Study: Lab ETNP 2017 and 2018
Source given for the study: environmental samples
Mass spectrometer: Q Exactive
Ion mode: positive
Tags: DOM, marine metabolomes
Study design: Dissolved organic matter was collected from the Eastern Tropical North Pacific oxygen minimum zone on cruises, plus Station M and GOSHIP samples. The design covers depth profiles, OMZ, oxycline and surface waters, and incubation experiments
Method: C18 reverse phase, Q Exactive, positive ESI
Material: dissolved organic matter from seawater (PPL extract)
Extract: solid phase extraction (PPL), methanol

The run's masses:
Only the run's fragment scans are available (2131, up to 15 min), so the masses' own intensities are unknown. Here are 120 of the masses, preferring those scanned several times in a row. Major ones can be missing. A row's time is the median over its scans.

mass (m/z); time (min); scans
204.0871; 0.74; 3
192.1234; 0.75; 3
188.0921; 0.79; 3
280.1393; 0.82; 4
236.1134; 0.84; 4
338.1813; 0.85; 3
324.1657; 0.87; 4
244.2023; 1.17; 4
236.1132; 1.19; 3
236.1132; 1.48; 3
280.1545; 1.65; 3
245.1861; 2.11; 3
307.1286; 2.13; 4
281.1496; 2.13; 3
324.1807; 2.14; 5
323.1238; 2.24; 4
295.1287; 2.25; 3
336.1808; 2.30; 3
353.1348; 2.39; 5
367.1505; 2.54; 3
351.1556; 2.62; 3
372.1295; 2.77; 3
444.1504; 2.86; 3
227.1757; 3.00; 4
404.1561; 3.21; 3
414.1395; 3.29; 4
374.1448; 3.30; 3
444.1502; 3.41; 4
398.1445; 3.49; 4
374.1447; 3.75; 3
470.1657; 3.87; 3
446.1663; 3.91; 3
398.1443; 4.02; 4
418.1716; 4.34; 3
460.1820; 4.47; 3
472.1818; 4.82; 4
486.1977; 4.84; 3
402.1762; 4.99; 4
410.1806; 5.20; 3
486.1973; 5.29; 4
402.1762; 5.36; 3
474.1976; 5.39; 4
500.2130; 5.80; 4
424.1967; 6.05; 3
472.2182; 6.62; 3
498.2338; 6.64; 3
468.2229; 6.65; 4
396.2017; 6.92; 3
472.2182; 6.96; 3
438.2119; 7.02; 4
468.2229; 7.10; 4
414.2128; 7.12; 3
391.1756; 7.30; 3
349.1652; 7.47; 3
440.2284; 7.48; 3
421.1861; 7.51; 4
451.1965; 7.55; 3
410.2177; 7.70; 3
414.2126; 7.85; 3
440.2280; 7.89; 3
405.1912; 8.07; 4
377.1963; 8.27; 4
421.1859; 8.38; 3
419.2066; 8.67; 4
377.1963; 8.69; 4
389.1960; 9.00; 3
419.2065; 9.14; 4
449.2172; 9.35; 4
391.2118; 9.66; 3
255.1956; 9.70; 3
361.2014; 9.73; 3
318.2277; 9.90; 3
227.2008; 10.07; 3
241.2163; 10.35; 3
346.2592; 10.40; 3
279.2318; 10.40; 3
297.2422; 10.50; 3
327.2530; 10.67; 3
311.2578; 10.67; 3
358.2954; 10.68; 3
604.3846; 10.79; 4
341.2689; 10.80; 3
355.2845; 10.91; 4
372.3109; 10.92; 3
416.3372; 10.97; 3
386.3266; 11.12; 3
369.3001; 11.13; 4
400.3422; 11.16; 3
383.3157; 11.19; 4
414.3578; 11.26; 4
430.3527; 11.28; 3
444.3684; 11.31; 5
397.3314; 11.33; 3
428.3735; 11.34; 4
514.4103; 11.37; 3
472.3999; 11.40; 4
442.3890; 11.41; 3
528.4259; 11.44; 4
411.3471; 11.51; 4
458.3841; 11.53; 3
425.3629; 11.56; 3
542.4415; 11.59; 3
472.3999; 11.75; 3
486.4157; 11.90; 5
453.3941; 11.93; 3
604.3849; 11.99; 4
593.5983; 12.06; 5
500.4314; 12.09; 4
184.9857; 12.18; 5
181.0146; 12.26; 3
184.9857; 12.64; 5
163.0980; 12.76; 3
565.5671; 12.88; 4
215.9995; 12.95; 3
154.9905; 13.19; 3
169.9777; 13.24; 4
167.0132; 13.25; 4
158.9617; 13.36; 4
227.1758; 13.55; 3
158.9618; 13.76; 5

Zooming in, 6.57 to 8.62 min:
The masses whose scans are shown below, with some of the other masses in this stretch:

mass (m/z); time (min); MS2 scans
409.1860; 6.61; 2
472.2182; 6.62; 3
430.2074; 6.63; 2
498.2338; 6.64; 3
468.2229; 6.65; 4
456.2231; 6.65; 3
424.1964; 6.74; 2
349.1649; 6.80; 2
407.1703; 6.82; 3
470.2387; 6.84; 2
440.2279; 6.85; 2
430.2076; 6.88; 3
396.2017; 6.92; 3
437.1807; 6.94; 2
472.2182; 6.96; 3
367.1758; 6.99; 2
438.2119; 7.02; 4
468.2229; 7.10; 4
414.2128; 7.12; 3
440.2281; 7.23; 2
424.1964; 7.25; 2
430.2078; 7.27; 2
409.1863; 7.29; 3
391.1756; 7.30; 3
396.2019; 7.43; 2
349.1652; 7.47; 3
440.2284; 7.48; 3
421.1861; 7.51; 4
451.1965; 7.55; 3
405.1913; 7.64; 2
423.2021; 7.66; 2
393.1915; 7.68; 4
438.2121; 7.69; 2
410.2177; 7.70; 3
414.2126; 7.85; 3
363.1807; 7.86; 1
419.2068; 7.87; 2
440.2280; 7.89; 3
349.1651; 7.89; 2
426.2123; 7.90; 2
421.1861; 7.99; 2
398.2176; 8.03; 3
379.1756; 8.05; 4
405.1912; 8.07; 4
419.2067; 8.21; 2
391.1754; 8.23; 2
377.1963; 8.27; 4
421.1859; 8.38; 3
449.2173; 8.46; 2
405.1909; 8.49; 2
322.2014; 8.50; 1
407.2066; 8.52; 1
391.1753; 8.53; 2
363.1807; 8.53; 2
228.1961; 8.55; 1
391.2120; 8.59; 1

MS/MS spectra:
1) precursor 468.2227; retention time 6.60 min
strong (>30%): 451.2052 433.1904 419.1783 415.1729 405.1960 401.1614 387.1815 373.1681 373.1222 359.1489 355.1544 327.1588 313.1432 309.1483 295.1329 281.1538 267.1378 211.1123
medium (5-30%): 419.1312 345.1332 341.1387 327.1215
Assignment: Ion formula C23H34NO9+; adduct and structure open.

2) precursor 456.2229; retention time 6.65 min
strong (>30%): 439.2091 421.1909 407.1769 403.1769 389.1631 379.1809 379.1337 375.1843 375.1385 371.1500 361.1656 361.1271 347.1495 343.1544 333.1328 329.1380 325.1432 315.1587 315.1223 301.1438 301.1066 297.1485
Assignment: Ion formula C22H34NO9+; adduct and structure open.

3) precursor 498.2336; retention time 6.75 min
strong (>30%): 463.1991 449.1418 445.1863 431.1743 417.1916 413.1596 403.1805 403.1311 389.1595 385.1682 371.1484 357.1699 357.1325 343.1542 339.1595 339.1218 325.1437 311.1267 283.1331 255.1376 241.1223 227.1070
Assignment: Ion formula C24H36NO10+; adduct and structure open. A better scan would help confirm this.

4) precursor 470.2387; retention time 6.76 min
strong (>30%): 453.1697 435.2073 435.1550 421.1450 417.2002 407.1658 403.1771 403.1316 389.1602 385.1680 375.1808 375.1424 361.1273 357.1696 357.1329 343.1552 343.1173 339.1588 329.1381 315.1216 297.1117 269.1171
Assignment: Ion formula C23H36NO9+; adduct and structure open. Some main peaks are unassigned, so the spectrum may be mixed.

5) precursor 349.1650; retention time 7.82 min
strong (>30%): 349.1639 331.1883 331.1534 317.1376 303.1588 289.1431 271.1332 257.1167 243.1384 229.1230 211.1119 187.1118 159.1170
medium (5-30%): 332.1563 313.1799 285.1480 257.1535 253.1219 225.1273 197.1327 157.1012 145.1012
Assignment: Ion formula C19H25O6+; adduct and structure open. Estimated probability 1.00.
Peak assignments:
145.1012 C11H13+
157.1012 C12H13+
159.1170 C12H15+
187.1118 C13H15O+
197.1327 C15H17+
211.1119 C15H15O+
225.1273 C16H17O+
229.1230 C15H17O2+
243.1384 C16H19O2+
253.1219 C17H17O2+
257.1167 C16H17O3+ loss of C3H8O3
257.1535 C17H21O2+ loss of C2H4O4
271.1332 C17H19O3+ loss of C2H6O3
285.1480 C18H21O3+ loss of CH2O2 + H2O
289.1431 C17H21O4+ loss of C2H4O2
303.1588 C18H23O4+ loss of CH2O2
317.1376 C18H21O5+ loss of CH4O
331.1534 C19H23O5+ loss of H2O
349.1639 C19H25O6+ precursor

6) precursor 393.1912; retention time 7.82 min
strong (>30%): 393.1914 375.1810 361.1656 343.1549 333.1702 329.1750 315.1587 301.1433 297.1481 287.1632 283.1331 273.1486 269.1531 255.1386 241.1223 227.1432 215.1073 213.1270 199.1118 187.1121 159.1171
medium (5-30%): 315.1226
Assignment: Ion formula C21H29O7+; adduct and structure open. Estimated probability 1.00.
Peak assignments:
159.1171 C12H15+
187.1121 C13H15O+
199.1118 C14H15O+
213.1270 C15H17O+
215.1073 C14H15O2+
227.1432 C16H19O+
241.1223 C16H17O2+
255.1386 C17H19O2+
269.1531 C18H21O2+
273.1486 C17H21O3+
283.1331 C18H19O3+
287.1632 C18H23O3+
297.1481 C19H21O3+
301.1433 C18H21O4+ loss of C3H8O3
315.1226 C18H19O5+
315.1587 C19H23O4+ loss of C2H6O3
329.1750 C20H25O4+ loss of CH2O2 + H2O
333.1702 C19H25O5+ loss of C2H4O2
343.1549 C20H23O5+
361.1656 C20H25O6+ loss of CH4O
375.1810 C21H27O6+ loss of H2O
393.1914 C21H29O7+ precursor

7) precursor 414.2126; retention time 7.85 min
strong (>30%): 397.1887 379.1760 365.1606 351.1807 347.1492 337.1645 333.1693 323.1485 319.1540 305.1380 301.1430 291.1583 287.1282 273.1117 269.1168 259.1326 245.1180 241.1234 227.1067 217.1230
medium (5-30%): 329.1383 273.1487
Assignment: Ion C20H32NO8+, likely [M+NH4]+ of C20H28O8; structure open. Estimated probability 0.95.
Peak assignments:
217.1230 C14H17O2+
227.1067 C15H15O2+
269.1168 C17H17O3+
273.1487 C17H21O3+
287.1282 C17H19O4+
291.1583 C17H23O4+
301.1430 C18H21O4+
305.1380 C17H21O5+
319.1540 C18H23O5+
323.1485 C17H23O6+ loss of C3H9NO2
329.1383 C19H21O5+
333.1693 C19H25O5+
337.1645 C18H25O6+ loss of C2H7NO2
347.1492 C19H23O6+
351.1807 C19H27O6+ loss of CH5NO2
365.1606 C19H25O7+
379.1760 C20H27O7+ loss of H2O + NH3

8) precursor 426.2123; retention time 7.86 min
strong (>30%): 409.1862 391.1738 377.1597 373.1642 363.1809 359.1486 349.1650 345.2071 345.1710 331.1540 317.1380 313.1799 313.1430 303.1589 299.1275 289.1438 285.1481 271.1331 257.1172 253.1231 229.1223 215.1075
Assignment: Ion C21H32NO8+, likely [M+NH4]+ of C21H28O8; structure open. Estimated probability 0.94.
Peak assignments:
215.1075 C14H15O2+
229.1223 C15H17O2+
285.1481 C18H21O3+
289.1438 C17H21O4+
299.1275 C18H19O4+
303.1589 C18H23O4+
313.1430 C19H21O4+
313.1799 C20H25O3+
317.1380 C18H21O5+
331.1540 C19H23O5+
345.1710 C20H25O5+
349.1650 C19H25O6+ loss of C2H7NO2
359.1486 C20H23O6+
363.1809 C20H27O6+ loss of CH5NO2
373.1642 C21H25O6+ loss of 2 H2O + NH3
377.1597 C20H25O7+
391.1738 C21H27O7+ loss of H2O + NH3
409.1862 C21H29O8+ loss of NH3

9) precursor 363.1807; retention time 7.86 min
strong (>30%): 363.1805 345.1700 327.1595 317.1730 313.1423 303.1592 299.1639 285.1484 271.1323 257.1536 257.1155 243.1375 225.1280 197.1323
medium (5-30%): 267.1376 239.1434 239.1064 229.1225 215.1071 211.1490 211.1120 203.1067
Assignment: Ion formula C20H27O6+; adduct and structure open. Estimated probability 1.00.
Peak assignments:
197.1323 C15H17+
203.1067 C13H15O2+
211.1120 C15H15O+
211.1490 C16H19+
215.1071 C14H15O2+
225.1280 C16H17O+
229.1225 C15H17O2+
239.1434 C17H19O+
243.1375 C16H19O2+
257.1536 C17H21O2+
267.1376 C18H19O2+
271.1323 C17H19O3+ loss of C3H8O3
285.1484 C18H21O3+ loss of C2H6O3
299.1639 C19H23O3+ loss of CH2O2 + H2O
303.1592 C18H23O4+ loss of C2H4O2
313.1423 C19H21O4+
327.1595 C20H23O4+ loss of 2 H2O
345.1700 C20H25O5+ loss of H2O
363.1805 C20H27O6+ precursor

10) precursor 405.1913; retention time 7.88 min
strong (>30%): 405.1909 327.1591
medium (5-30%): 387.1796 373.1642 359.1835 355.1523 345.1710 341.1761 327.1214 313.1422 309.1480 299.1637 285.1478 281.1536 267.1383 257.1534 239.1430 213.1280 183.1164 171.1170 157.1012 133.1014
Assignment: Ion formula C22H29O7+; adduct and structure open. Estimated probability 1.00.
Peak assignments:
133.1014 C10H13+
157.1012 C12H13+
171.1170 C13H15+
183.1164 C14H15+
213.1280 C15H17O+
239.1430 C17H19O+
257.1534 C17H21O2+
267.1383 C18H19O2+
281.1536 C19H21O2+
285.1478 C18H21O3+
299.1637 C19H23O3+
309.1480 C20H21O3+
313.1422 C19H21O4+ loss of C3H8O3
327.1214 C19H19O5+
327.1591 C20H23O4+ loss of C2H6O3
341.1761 C21H25O4+ loss of CH2O2 + H2O
345.1710 C20H25O5+ loss of C2H4O2
355.1523 C21H23O5+
373.1642 C21H25O6+ loss of CH4O
387.1796 C22H27O6+ loss of H2O
405.1909 C22H29O7+ precursor

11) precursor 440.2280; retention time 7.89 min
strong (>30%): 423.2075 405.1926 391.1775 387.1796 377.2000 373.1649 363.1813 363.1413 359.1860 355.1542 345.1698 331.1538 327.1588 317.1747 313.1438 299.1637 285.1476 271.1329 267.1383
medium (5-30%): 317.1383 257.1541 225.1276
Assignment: Ion C22H34NO8+, likely [M+NH4]+ of C22H30O8; structure open. Estimated probability 0.97.
Peak assignments:
225.1276 C16H17O+
257.1541 C17H21O2+
299.1637 C19H23O3+
313.1438 C19H21O4+
317.1747 C19H25O4+
327.1588 C20H23O4+
331.1538 C19H23O5+
345.1698 C20H25O5+
355.1542 C21H23O5+
359.1860 C21H27O5+
363.1813 C20H27O6+ loss of C2H7NO2
373.1649 C21H25O6+
387.1796 C22H27O6+ loss of 2 H2O + NH3
405.1926 C22H29O7+ loss of H2O + NH3

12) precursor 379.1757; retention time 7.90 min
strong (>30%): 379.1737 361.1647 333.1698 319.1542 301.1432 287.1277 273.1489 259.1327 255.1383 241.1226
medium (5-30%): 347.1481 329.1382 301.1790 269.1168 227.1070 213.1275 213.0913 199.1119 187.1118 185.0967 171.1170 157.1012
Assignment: Ion formula C20H27O7+; adduct and structure open. Estimated probability 1.00.
Peak assignments:
157.1012 C12H13+
171.1170 C13H15+
185.0967 C13H13O+
187.1118 C13H15O+
199.1119 C14H15O+
213.0913 C14H13O2+
213.1275 C15H17O+
227.1070 C15H15O2+
241.1226 C16H17O2+
255.1383 C17H19O2+
259.1327 C16H19O3+
269.1168 C17H17O3+
273.1489 C17H21O3+
287.1277 C17H19O4+ loss of C3H8O3
301.1432 C18H21O4+ loss of C2H6O3
301.1790 C19H25O3+ loss of CH2O4
319.1542 C18H23O5+ loss of C2H4O2
329.1382 C19H21O5+
333.1698 C19H25O5+ loss of CH2O2
347.1481 C19H23O6+ loss of CH4O
361.1647 C20H25O6+ loss of H2O
379.1737 C20H27O7+ precursor

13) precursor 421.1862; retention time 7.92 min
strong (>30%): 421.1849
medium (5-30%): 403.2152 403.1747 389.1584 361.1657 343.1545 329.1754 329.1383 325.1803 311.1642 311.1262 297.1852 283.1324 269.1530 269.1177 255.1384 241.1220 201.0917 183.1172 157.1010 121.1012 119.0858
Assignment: Ion C22H29O8+, likely [M+H]+ of C22H28O8; structure open. Estimated probability 0.90.
Peak assignments:
119.0858 C9H11+
121.1012 C9H13+
157.1010 C12H13+
183.1172 C14H15+
201.0917 C13H13O2+
241.1220 C16H17O2+
255.1384 C17H19O2+
269.1177 C17H17O3+
269.1530 C18H21O2+
283.1324 C18H19O3+
297.1852 C20H25O2+
311.1642 C20H23O3+
325.1803 C21H25O3+ loss of CH4O5
329.1383 C19H21O5+ loss of C3H8O3
329.1754 C20H25O4+ loss of C2H4O4
343.1545 C20H23O5+ loss of C2H6O3
361.1657 C20H25O6+ loss of C2H4O2
389.1584 C21H25O7+ loss of CH4O
403.1747 C22H27O7+ loss of H2O
421.1849 C22H29O8+ precursor

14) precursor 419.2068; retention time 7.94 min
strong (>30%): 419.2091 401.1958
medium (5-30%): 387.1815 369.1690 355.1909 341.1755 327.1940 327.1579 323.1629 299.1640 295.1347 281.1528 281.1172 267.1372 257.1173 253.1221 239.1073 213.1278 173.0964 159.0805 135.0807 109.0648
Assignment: Ion formula C23H31O7+; adduct and structure open. Estimated probability 1.00.
Peak assignments:
109.0648 C7H9O+
135.0807 C9H11O+
159.0805 C11H11O+
173.0964 C12H13O+
213.1278 C15H17O+
239.1073 C16H15O2+
253.1221 C17H17O2+
257.1173 C16H17O3+
267.1372 C18H19O2+
281.1528 C19H21O2+
299.1640 C19H23O3+
323.1629 C21H23O3+
327.1579 C20H23O4+ loss of C3H8O3
327.1940 C21H27O3+ loss of C2H4O4
341.1755 C21H25O4+ loss of C2H6O3
355.1909 C22H27O4+ loss of CH2O2 + H2O
369.1690 C22H25O5+
387.1815 C22H27O6+ loss of CH4O
401.1958 C23H29O6+ loss of H2O
419.2091 C23H31O7+ precursor

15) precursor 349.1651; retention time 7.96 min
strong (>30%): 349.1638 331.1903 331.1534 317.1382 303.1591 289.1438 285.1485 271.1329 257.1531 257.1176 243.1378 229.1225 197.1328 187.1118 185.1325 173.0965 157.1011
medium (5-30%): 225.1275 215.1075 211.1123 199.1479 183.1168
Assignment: Ion formula C19H25O6+; adduct and structure open. Estimated probability 1.00.
Peak assignments:
157.1011 C12H13+
173.0965 C12H13O+
183.1168 C14H15+
185.1325 C14H17+
187.1118 C13H15O+
197.1328 C15H17+
199.1479 C15H19+
211.1123 C15H15O+
215.1075 C14H15O2+
225.1275 C16H17O+
229.1225 C15H17O2+
243.1378 C16H19O2+
257.1176 C16H17O3+ loss of C3H8O3
257.1531 C17H21O2+ loss of C2H4O4
271.1329 C17H19O3+ loss of C2H6O3
285.1485 C18H21O3+ loss of CH2O2 + H2O
289.1438 C17H21O4+ loss of C2H4O2
303.1591 C18H23O4+ loss of CH2O2
317.1382 C18H21O5+ loss of CH4O
331.1534 C19H23O5+ loss of H2O
349.1638 C19H25O6+ precursor

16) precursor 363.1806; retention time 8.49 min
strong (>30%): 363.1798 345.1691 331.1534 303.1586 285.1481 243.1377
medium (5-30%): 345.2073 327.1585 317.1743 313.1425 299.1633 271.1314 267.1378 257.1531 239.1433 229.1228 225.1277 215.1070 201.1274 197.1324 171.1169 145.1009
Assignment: Ion C20H27O6+, likely [M+H]+ of C20H26O6; structure open. Estimated probability 0.88.
Peak assignments:
145.1009 C11H13+
171.1169 C13H15+
197.1324 C15H17+
201.1274 C14H17O+
215.1070 C14H15O2+
225.1277 C16H17O+
229.1228 C15H17O2+
239.1433 C17H19O+
243.1377 C16H19O2+
257.1531 C17H21O2+
267.1378 C18H19O2+
285.1481 C18H21O3+ loss of C2H6O3
299.1633 C19H23O3+ loss of CH2O2 + H2O
303.1586 C18H23O4+ loss of C2H4O2
313.1425 C19H21O4+
317.1743 C19H25O4+ loss of CH2O2
327.1585 C20H23O4+ loss of 2 H2O
331.1534 C19H23O5+ loss of CH4O
345.1691 C20H25O5+ loss of H2O
363.1798 C20H27O6+ precursor

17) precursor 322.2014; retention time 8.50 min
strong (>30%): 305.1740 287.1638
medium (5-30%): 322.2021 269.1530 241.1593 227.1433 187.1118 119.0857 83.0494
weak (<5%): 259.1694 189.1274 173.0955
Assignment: Ion C18H28NO4+, likely [M+NH4]+ of C18H24O4; structure open. Estimated probability 0.99.
Peak assignments:
83.0494 C5H7O+
119.0857 C9H11+
173.0955 C12H13O+
187.1118 C13H15O+
189.1274 C13H17O+
227.1433 C16H19O+
241.1593 C17H21O+
259.1694 C17H23O2+ loss of CH5NO2
269.1530 C18H21O2+ loss of 2 H2O + NH3
287.1638 C18H23O3+ loss of H2O + NH3
305.1740 C18H25O4+ loss of NH3
322.2021 C18H28NO4+ precursor
Ranked candidates for C18H24O4 [M+NH4]+:
CC1=CC(=O)C(C)(CCC(=O)O)C2C3CC4CC12CC4(C)O3 (14%)
CC(C=CC1(O)C(C)=C(C2CC2)C(=O)CC1(C)C)=CC(=O)O (13%)
C=CCC1=C(C)C(O)(C=CC(C)=CC(=O)O)C(C)(C)CC1=O (6%)
CC12CCC34CC3(CC(=O)O)C(=O)CCC4C1(C)CCC2=O (6%)
other (61%)

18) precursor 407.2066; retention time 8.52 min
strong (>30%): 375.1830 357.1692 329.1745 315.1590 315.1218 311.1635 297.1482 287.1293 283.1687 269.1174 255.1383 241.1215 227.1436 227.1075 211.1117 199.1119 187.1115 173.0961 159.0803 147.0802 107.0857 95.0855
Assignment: Ion C22H31O7+, likely [M+H]+ of C22H30O7; structure open. Estimated probability 0.92.
Peak assignments:
95.0855 C7H11+
107.0857 C8H11+
147.0802 C10H11O+
159.0803 C11H11O+
173.0961 C12H13O+
187.1115 C13H15O+
199.1119 C14H15O+
211.1117 C15H15O+
227.1075 C15H15O2+
227.1436 C16H19O+
241.1215 C16H17O2+
255.1383 C17H19O2+
283.1687 C19H23O2+
287.1293 C17H19O4+
297.1482 C19H21O3+
311.1635 C20H23O3+
315.1590 C19H23O4+ loss of C3H8O3
329.1745 C20H25O4+ loss of C2H6O3
357.1692 C21H25O5+

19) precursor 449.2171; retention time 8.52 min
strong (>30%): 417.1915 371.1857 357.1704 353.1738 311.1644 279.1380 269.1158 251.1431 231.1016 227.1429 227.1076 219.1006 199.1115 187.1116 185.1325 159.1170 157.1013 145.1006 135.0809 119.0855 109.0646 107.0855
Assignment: Ion C24H33O8+, likely [M+H]+ of C24H32O8; structure open. Estimated probability 0.83.
Peak assignments:
107.0855 C8H11+
109.0646 C7H9O+
119.0855 C9H11+
135.0809 C9H11O+
145.1006 C11H13+
157.1013 C12H13+
159.1170 C12H15+
185.1325 C14H17+
187.1116 C13H15O+
199.1115 C14H15O+
219.1006 C13H15O3+
227.1076 C15H15O2+
227.1429 C16H19O+
231.1016 C14H15O3+
251.1431 C18H19O+
311.1644 C20H23O3+
353.1738 C22H25O4+
357.1704 C21H25O5+ loss of C3H8O3
371.1857 C22H27O5+ loss of C2H6O3
417.1915 C23H29O7+ loss of CH4O

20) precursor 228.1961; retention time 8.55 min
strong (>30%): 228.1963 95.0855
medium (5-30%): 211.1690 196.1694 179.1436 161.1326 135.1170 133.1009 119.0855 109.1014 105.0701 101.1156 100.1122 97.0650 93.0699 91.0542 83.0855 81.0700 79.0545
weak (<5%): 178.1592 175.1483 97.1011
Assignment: Ion C13H26NO2+, likely [M+H]+ of C13H25NO2; structure open. Estimated probability 0.89.
Peak assignments:
79.0545 C6H7+
81.0700 C6H9+
83.0855 C6H11+
91.0542 C7H7+
93.0699 C7H9+
95.0855 C7H11+
97.0650 C6H9O+
97.1011 C7H13+
100.1122 C6H14N+
105.0701 C8H9+
109.1014 C8H13+
119.0855 C9H11+
133.1009 C10H13+
135.1170 C10H15+
161.1326 C12H17+
175.1483 C13H19+ loss of 2 H2O + NH3
178.1592 C12H20N+
179.1436 C12H19O+
196.1694 C12H22NO+ loss of CH4O
211.1690 C13H23O2+ loss of NH3
228.1963 C13H26NO2+ precursor

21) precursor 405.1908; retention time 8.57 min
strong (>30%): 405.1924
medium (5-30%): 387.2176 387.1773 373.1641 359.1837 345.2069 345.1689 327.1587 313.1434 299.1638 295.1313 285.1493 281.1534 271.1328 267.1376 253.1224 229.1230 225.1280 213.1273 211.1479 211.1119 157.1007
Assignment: Ion formula C22H29O7+; adduct and structure open. Estimated probability 1.00.
Peak assignments:
157.1007 C12H13+
211.1119 C15H15O+
211.1479 C16H19+
213.1273 C15H17O+
225.1280 C16H17O+
229.1230 C15H17O2+
253.1224 C17H17O2+
267.1376 C18H19O2+
271.1328 C17H19O3+
281.1534 C19H21O2+
285.1493 C18H21O3+
299.1638 C19H23O3+
313.1434 C19H21O4+ loss of C3H8O3
327.1587 C20H23O4+ loss of C2H6O3
345.1689 C20H25O5+ loss of C2H4O2
359.1837 C21H27O5+ loss of CH2O2
373.1641 C21H25O6+ loss of CH4O
405.1924 C22H29O7+ precursor

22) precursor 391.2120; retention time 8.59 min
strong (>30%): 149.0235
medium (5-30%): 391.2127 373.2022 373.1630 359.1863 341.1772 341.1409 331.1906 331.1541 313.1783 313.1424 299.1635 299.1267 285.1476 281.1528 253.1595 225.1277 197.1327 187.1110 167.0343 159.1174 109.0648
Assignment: Ion C22H31O6+, likely [M+H]+ of C22H30O6; structure open. Estimated probability 0.98.
Peak assignments:
109.0648 C7H9O+
149.0235 C8H5O3+
159.1174 C12H15+
167.0343 C8H7O4+
187.1110 C13H15O+
197.1327 C15H17+
225.1277 C16H17O+
253.1595 C18H21O+
281.1528 C19H21O2+
285.1476 C18H21O3+
299.1635 C19H23O3+ loss of C3H8O3
313.1424 C19H21O4+
313.1783 C20H25O3+ loss of C2H6O3
331.1541 C19H23O5+ loss of C3H8O
331.1906 C20H27O4+ loss of C2H4O2
359.1863 C21H27O5+ loss of CH4O
373.2022 C22H29O5+ loss of H2O
391.2127 C22H31O6+ precursor
Ranked candidates for C22H30O6 [M+H]+:
Neoquassin, COC1=CC(C)C2CC3OC(O)CC4C(C)=C(OC)C(=O)C(C2(C)C1=O)C34C (14%)
C=C1CC23CC1C(O)CC2C1(C=O)CCCC(C)(C(=O)OC)C1C3C(=O)OC (8%)
C=C1CC23CC1(O)CCC2C1(C=O)CCCC(C)(C(=O)OC)C1C3C(=O)OC (6%)
COC(=O)C12CCCC3(C(OC)OC1)C1C(O)c4occc4C(C)C1CCC23 (in silico) (3%)
other (69%)

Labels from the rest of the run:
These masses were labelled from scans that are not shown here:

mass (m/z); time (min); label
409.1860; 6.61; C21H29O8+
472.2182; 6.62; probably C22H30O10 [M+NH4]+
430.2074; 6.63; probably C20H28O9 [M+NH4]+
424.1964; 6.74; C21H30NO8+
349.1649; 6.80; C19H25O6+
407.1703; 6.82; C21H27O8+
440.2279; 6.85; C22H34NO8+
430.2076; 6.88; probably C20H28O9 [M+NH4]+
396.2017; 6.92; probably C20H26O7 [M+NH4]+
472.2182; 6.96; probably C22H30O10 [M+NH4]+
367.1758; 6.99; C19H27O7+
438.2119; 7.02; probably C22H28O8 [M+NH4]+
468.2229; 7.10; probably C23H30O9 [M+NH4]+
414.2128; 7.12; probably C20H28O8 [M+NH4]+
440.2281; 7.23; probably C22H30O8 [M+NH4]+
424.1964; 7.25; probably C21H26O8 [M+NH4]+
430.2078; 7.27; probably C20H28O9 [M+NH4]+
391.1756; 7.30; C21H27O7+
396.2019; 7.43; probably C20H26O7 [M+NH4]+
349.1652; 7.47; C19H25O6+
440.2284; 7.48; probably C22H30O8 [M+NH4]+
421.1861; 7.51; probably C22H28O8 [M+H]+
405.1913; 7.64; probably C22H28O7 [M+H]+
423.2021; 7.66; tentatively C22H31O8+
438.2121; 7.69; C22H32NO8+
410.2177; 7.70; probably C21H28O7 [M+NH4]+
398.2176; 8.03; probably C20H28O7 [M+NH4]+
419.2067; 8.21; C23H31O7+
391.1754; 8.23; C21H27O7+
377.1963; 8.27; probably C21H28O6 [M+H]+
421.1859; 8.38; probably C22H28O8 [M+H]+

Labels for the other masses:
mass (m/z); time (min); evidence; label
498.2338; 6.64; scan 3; probably C24H36NO10+
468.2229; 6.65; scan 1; probably C23H34NO9+
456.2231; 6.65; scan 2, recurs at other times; probably C22H34NO9+ (perhaps background, or a peak's tail)
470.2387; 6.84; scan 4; probably C23H36NO9+ (the spectrum may be mixed)
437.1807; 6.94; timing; probably [M+H-H2O]+ of the molecule that gives 472.2182 (C22H30O10)
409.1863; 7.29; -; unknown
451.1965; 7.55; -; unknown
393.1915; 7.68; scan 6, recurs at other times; C21H29O7+ (perhaps background, or a peak's tail)
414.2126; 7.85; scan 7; probably C20H28O8 [M+NH4]+
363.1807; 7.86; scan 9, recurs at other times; C20H27O6+ (perhaps background, or a peak's tail)
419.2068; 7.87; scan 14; C23H31O7+
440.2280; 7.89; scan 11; probably C22H30O8 [M+NH4]+
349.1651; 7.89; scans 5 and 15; C19H25O6+
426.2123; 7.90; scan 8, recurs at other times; probably C21H28O8 [M+NH4]+ (perhaps background, or a peak's tail)
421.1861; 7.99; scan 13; probably C22H28O8 [M+H]+
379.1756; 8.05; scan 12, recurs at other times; C20H27O7+ (perhaps background, or a peak's tail)
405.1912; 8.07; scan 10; C22H29O7+
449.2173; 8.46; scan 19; probably C24H32O8 [M+H]+
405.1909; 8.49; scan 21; C22H29O7+
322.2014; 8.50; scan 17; probably C18H24O4 [M+NH4]+
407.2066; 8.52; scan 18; probably C22H30O7 [M+H]+
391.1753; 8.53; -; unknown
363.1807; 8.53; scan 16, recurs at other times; probably C20H26O6 [M+H]+ (perhaps background, or a peak's tail)
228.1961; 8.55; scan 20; probably C13H25NO2 [M+H]+
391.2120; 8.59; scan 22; probably C22H30O6 [M+H]+

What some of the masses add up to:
- At 6.96 min, 2 masses probably come from one molecule, C22H30O10: 472.2182 [M+NH4]+ and 437.1807 [M+H-H2O]+.